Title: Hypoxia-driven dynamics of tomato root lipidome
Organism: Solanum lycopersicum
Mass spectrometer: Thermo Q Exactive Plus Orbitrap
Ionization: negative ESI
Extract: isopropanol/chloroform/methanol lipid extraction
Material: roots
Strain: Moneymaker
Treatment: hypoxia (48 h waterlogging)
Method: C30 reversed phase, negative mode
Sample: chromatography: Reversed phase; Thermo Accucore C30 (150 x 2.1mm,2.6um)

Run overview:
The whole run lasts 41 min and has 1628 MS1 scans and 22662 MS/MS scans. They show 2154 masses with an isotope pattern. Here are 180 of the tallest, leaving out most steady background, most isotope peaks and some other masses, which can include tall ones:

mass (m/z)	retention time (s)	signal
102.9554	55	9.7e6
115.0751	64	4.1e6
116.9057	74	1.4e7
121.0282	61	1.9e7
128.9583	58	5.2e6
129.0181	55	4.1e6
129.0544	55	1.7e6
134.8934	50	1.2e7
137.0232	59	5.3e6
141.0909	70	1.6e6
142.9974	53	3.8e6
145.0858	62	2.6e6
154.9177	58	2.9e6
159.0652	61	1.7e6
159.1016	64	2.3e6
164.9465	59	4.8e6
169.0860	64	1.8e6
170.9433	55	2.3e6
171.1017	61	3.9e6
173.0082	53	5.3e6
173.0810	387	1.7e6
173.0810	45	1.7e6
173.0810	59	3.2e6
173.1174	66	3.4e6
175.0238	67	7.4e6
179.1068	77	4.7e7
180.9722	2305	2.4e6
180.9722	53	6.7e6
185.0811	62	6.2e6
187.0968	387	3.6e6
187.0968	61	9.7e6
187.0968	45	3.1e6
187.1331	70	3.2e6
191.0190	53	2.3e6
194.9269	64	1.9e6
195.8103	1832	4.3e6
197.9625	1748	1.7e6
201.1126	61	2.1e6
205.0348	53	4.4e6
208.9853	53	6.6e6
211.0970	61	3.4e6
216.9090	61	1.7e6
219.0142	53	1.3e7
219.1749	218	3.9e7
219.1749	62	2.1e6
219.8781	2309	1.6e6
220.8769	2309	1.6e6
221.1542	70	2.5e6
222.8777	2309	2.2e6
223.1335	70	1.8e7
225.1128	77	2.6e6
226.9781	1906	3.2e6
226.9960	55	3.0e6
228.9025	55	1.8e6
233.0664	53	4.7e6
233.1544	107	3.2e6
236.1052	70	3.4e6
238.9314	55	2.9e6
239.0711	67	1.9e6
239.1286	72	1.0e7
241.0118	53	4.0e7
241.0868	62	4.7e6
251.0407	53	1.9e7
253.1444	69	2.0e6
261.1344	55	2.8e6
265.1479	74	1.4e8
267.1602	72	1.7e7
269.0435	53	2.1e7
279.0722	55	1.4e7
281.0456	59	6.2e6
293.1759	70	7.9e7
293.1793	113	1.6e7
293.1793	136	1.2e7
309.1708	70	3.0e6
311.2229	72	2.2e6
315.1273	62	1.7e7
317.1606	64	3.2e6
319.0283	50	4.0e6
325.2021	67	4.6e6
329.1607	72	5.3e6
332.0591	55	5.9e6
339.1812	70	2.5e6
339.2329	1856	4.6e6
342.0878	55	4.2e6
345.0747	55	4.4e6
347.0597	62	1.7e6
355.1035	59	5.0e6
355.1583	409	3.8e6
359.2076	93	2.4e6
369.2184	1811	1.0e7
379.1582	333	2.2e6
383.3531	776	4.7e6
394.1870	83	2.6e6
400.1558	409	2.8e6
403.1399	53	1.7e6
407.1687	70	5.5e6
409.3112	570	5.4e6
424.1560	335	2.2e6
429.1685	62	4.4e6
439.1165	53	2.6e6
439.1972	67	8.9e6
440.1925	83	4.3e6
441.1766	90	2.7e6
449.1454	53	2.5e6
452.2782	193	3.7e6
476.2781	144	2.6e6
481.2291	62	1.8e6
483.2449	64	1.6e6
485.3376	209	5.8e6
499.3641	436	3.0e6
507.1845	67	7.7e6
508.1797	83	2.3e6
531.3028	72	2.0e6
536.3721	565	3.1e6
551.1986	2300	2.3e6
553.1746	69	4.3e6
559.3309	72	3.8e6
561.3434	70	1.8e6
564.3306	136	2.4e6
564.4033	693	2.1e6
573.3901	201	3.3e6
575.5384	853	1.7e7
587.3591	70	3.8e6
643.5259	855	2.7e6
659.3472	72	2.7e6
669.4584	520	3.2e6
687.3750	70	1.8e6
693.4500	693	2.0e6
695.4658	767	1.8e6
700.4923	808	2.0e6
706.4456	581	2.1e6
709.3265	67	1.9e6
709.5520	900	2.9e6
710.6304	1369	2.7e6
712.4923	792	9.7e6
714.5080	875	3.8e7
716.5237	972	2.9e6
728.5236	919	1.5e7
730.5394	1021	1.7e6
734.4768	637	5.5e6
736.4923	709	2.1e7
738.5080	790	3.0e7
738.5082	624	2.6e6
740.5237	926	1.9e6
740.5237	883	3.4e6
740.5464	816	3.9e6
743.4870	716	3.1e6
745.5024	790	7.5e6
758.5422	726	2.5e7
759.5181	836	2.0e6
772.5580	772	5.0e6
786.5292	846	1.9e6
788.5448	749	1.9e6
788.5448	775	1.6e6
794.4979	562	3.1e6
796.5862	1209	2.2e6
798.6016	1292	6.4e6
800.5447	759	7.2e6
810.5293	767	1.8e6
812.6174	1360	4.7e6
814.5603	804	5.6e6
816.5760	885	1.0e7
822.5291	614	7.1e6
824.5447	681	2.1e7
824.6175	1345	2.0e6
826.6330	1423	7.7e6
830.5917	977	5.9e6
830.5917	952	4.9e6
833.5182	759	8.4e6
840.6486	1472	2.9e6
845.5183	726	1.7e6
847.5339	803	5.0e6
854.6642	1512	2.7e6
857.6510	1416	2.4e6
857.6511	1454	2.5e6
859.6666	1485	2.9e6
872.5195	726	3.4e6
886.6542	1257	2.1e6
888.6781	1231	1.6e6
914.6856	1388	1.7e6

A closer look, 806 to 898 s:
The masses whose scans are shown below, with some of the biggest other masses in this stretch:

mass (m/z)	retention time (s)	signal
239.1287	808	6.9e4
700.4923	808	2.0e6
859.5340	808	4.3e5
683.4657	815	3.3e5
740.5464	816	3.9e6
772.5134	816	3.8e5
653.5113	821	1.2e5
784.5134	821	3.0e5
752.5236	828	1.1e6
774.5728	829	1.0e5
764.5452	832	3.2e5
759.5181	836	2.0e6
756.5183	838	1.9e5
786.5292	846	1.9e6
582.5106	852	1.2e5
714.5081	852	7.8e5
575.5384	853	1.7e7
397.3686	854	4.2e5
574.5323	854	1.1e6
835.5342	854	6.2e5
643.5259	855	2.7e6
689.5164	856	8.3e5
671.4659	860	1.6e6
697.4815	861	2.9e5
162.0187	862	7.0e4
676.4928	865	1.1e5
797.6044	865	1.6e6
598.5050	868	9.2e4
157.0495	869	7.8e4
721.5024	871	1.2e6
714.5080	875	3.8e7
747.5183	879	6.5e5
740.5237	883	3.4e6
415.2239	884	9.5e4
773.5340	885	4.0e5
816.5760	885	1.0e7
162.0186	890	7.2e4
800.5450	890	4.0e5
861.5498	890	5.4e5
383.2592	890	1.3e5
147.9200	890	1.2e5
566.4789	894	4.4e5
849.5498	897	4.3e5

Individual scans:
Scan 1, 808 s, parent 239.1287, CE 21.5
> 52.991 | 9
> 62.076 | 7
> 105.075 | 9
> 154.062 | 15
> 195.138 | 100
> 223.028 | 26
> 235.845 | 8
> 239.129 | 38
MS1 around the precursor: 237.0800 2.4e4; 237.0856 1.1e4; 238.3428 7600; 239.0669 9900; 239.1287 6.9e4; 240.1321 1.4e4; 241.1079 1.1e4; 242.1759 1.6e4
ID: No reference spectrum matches. No confident formula. Losses from the precursor: CO2 to 195.138.

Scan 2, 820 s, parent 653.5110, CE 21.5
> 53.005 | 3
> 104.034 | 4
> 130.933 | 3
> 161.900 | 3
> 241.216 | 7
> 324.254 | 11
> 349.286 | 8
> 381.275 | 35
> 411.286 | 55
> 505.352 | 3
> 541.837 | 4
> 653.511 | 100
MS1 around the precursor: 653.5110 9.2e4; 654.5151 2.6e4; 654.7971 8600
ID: C37H69N2O7-; most likely C37H70N2O7 as [M-H]-. No structure assigned. Confidence 0.95.
Structure candidates for C37H70N2O7 [M-H]-, most likely first: 0.48 CC(C)CCCCCCCCCCCC(=O)OC(CCCCCCCCCCCC(C)C)CC(=O)NCC(=O)NC(CO)C(=O)O; 0.12 NAGlySer 15:0/17:0, CCCCCCCCCCCCCCC(=O)OC(CCCCCCCC)CCCCCCCC(=O)NCC(=O)NC(CO)C(=O)O; 0.05 CCCC(C)CCCCCCCCCC(CC(=O)NCC(=O)NC(CO)C(=O)O)OC(=O)CCCCCCCCCCCC(C)C; 0.35 none of these
Peak assignments: 324.254 C19H34NO3-; 349.286 C21H37N2O2-; 381.275 C21H37N2O4-; 411.286 C22H39N2O5-; 653.511 C37H69N2O7- precursor

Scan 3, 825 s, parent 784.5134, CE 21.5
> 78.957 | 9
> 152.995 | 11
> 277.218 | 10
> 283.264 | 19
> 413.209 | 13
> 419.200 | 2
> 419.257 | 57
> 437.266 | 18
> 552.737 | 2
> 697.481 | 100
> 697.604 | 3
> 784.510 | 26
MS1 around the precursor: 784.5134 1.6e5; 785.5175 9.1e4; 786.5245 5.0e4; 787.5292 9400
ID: Ion formula C42H75NO10P-; adduct and structure open. Confidence 1.00.
Peak assignments: 152.995 C3H6O5P-; 277.218 C18H29O2-; 283.264 C18H35O2-; 413.209 C21H34O6P-; 419.257 C21H40O6P-; 437.266 C21H42O7P-; 697.481 C39H70O8P-; 784.510 C42H75NO10P- precursor

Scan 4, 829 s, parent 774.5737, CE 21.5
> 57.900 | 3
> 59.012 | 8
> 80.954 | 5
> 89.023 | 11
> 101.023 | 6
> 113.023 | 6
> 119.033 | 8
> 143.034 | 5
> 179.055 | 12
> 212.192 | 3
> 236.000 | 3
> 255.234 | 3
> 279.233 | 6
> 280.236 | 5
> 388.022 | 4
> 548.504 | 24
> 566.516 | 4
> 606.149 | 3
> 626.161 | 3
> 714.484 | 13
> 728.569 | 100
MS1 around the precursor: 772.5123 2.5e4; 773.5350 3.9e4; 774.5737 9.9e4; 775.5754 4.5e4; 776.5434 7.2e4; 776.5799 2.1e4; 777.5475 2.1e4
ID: Ion formula C42H80NO11-; adduct and structure open. Confidence 0.97.
Peak assignments: 143.034 C6H7O4-; 279.233 C18H31O2-; 548.504 C35H66NO3-; 566.516 C35H68NO4-; 728.569 C41H78NO9-

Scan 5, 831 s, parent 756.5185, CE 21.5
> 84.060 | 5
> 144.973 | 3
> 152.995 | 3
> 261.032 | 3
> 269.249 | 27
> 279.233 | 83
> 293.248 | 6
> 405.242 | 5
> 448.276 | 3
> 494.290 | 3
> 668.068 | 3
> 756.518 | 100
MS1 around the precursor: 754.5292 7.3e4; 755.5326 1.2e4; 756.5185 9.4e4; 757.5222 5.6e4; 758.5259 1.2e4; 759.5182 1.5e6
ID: C41H75NO9P-; most likely C41H76NO9P as [M-H]-. No structure assigned. Confidence 0.72.
Peak assignments: 269.249 C17H33O2-; 279.233 C18H31O2-; 293.248 C19H33O2-; 405.242 C20H38O6P-; 756.518 C41H75NO9P- precursor

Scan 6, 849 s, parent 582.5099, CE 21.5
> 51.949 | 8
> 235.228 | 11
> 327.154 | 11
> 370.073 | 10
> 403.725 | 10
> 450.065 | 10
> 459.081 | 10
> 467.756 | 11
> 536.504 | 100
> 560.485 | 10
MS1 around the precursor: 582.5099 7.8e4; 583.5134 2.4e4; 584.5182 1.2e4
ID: Ion formula C35H68NO5-; adduct and structure open. Confidence 0.99. Class: Sphingolipids.
Peak assignments: 536.504 C34H66NO3-

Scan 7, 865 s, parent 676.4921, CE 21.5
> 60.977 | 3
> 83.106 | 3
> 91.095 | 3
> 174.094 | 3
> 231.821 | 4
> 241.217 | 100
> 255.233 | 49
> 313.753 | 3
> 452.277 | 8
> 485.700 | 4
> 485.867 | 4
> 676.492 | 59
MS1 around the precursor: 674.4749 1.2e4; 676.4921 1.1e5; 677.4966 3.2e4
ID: C36H71NO8P-; most likely C36H72NO8P as [M-H]-. No structure assigned. Confidence 0.96.
Peak assignments: 241.217 C15H29O2-; 255.233 C16H31O2-; 452.277 C21H43NO7P-; 676.492 C36H71NO8P- precursor

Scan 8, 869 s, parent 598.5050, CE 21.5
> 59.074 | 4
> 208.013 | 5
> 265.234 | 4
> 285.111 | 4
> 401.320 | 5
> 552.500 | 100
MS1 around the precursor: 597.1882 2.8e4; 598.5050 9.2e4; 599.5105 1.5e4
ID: Tentative composition C35H68NO6-. Confidence 0.84.
Peak assignments: 552.500 C34H66NO4-

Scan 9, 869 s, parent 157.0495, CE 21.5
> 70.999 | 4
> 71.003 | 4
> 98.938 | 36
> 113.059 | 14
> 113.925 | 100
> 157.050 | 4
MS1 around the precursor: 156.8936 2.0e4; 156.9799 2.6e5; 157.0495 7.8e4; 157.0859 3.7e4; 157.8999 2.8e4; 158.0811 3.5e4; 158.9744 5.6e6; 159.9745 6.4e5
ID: Reads as inorganic or metal-containing ion. Confidence 0.80. The spectrum may be mixed.

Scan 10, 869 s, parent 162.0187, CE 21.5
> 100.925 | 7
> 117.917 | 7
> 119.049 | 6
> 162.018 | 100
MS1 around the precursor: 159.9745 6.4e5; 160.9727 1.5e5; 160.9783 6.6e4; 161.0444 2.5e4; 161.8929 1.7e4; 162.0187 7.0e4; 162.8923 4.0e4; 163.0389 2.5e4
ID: Reads as inorganic or metal-containing ion. This scan alone may not settle the call. Confidence 0.78.

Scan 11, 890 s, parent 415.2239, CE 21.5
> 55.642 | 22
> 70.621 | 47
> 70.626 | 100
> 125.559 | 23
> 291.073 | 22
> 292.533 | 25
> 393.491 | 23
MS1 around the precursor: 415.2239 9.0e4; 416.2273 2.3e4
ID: Tentative composition C23H31N2O5-. This scan alone may not settle the call. Much of the strong signal is not assigned to this ion.

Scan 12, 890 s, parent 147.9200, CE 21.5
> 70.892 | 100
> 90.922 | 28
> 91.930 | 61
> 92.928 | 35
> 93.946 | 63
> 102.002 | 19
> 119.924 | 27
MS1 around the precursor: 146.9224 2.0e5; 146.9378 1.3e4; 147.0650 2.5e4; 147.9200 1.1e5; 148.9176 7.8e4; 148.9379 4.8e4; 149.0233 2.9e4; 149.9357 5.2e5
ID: Reads as inorganic or metal-containing ion. Confidence 0.80.

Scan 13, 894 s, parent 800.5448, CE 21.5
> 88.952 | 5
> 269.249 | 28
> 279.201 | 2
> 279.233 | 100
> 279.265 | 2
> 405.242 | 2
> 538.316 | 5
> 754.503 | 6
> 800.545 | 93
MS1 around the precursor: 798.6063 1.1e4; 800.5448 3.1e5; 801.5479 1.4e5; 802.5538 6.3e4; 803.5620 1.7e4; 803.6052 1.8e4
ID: Likely the lipid PS 37:2 (C43H80NO10P, [M-H]-). Confidence 0.81.
Peak assignments: 269.249 C17H33O2-; 279.233 C18H31O2-; 754.503 C41H73NO9P-; 800.545 C43H79NO10P- precursor

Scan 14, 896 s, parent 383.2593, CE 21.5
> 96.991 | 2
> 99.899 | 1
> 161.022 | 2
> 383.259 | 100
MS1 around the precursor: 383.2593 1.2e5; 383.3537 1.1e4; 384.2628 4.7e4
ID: Tentative composition C25H35O3-. This scan alone may not settle the call.

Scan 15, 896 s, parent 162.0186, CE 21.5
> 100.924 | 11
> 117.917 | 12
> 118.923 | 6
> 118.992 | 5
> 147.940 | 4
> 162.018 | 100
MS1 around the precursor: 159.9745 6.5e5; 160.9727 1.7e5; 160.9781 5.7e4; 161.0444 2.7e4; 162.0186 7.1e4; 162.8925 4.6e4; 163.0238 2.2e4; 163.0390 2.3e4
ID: Reads as inorganic or metal-containing ion. Confidence 0.65.

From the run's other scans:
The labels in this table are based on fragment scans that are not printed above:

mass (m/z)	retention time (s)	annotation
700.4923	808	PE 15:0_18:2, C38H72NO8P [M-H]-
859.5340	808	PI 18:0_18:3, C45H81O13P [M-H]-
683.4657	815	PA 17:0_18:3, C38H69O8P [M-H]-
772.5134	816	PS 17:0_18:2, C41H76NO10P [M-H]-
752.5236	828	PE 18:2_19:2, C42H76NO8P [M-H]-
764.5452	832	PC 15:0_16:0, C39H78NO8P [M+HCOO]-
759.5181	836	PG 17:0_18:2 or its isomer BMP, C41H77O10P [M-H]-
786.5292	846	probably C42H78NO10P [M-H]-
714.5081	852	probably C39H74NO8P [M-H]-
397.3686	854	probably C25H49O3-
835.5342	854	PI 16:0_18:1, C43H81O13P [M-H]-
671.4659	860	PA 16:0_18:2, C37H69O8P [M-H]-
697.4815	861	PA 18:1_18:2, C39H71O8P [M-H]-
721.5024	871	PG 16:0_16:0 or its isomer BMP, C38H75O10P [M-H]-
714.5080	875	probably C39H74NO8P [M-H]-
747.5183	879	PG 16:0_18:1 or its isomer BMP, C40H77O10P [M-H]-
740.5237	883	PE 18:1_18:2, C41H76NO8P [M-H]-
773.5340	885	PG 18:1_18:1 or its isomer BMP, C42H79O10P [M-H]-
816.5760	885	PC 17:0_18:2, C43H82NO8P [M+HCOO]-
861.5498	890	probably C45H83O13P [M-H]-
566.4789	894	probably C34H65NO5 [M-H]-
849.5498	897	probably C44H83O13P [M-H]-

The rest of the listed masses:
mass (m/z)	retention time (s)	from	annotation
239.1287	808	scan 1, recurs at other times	not assigned (perhaps background, or a peak's tail)
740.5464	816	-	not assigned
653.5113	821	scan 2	probably C37H70N2O7 [M-H]-
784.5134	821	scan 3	C42H75NO10P-
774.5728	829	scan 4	C42H80NO11-
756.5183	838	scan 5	probably C41H76NO9P [M-H]-
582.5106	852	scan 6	C35H68NO5-
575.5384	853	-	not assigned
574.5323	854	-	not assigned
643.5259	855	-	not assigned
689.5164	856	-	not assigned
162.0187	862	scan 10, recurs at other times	probably an inorganic or metal-containing ion (perhaps background, or a peak's tail)
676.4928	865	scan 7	probably C36H72NO8P [M-H]-
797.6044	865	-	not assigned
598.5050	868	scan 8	tentatively C35H68NO6-
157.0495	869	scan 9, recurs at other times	probably an inorganic or metal-containing ion (perhaps background, or a peak's tail)
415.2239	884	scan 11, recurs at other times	tentatively C23H31N2O5- (the spectrum may be mixed) (perhaps background, or a peak's tail)
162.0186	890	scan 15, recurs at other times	probably an inorganic or metal-containing ion (perhaps background, or a peak's tail)
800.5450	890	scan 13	likely PS 37:2, C43H80NO10P [M-H]-
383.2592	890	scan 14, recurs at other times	tentatively C25H35O3- (perhaps background, or a peak's tail)
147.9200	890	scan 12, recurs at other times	probably an inorganic or metal-containing ion (perhaps background, or a peak's tail)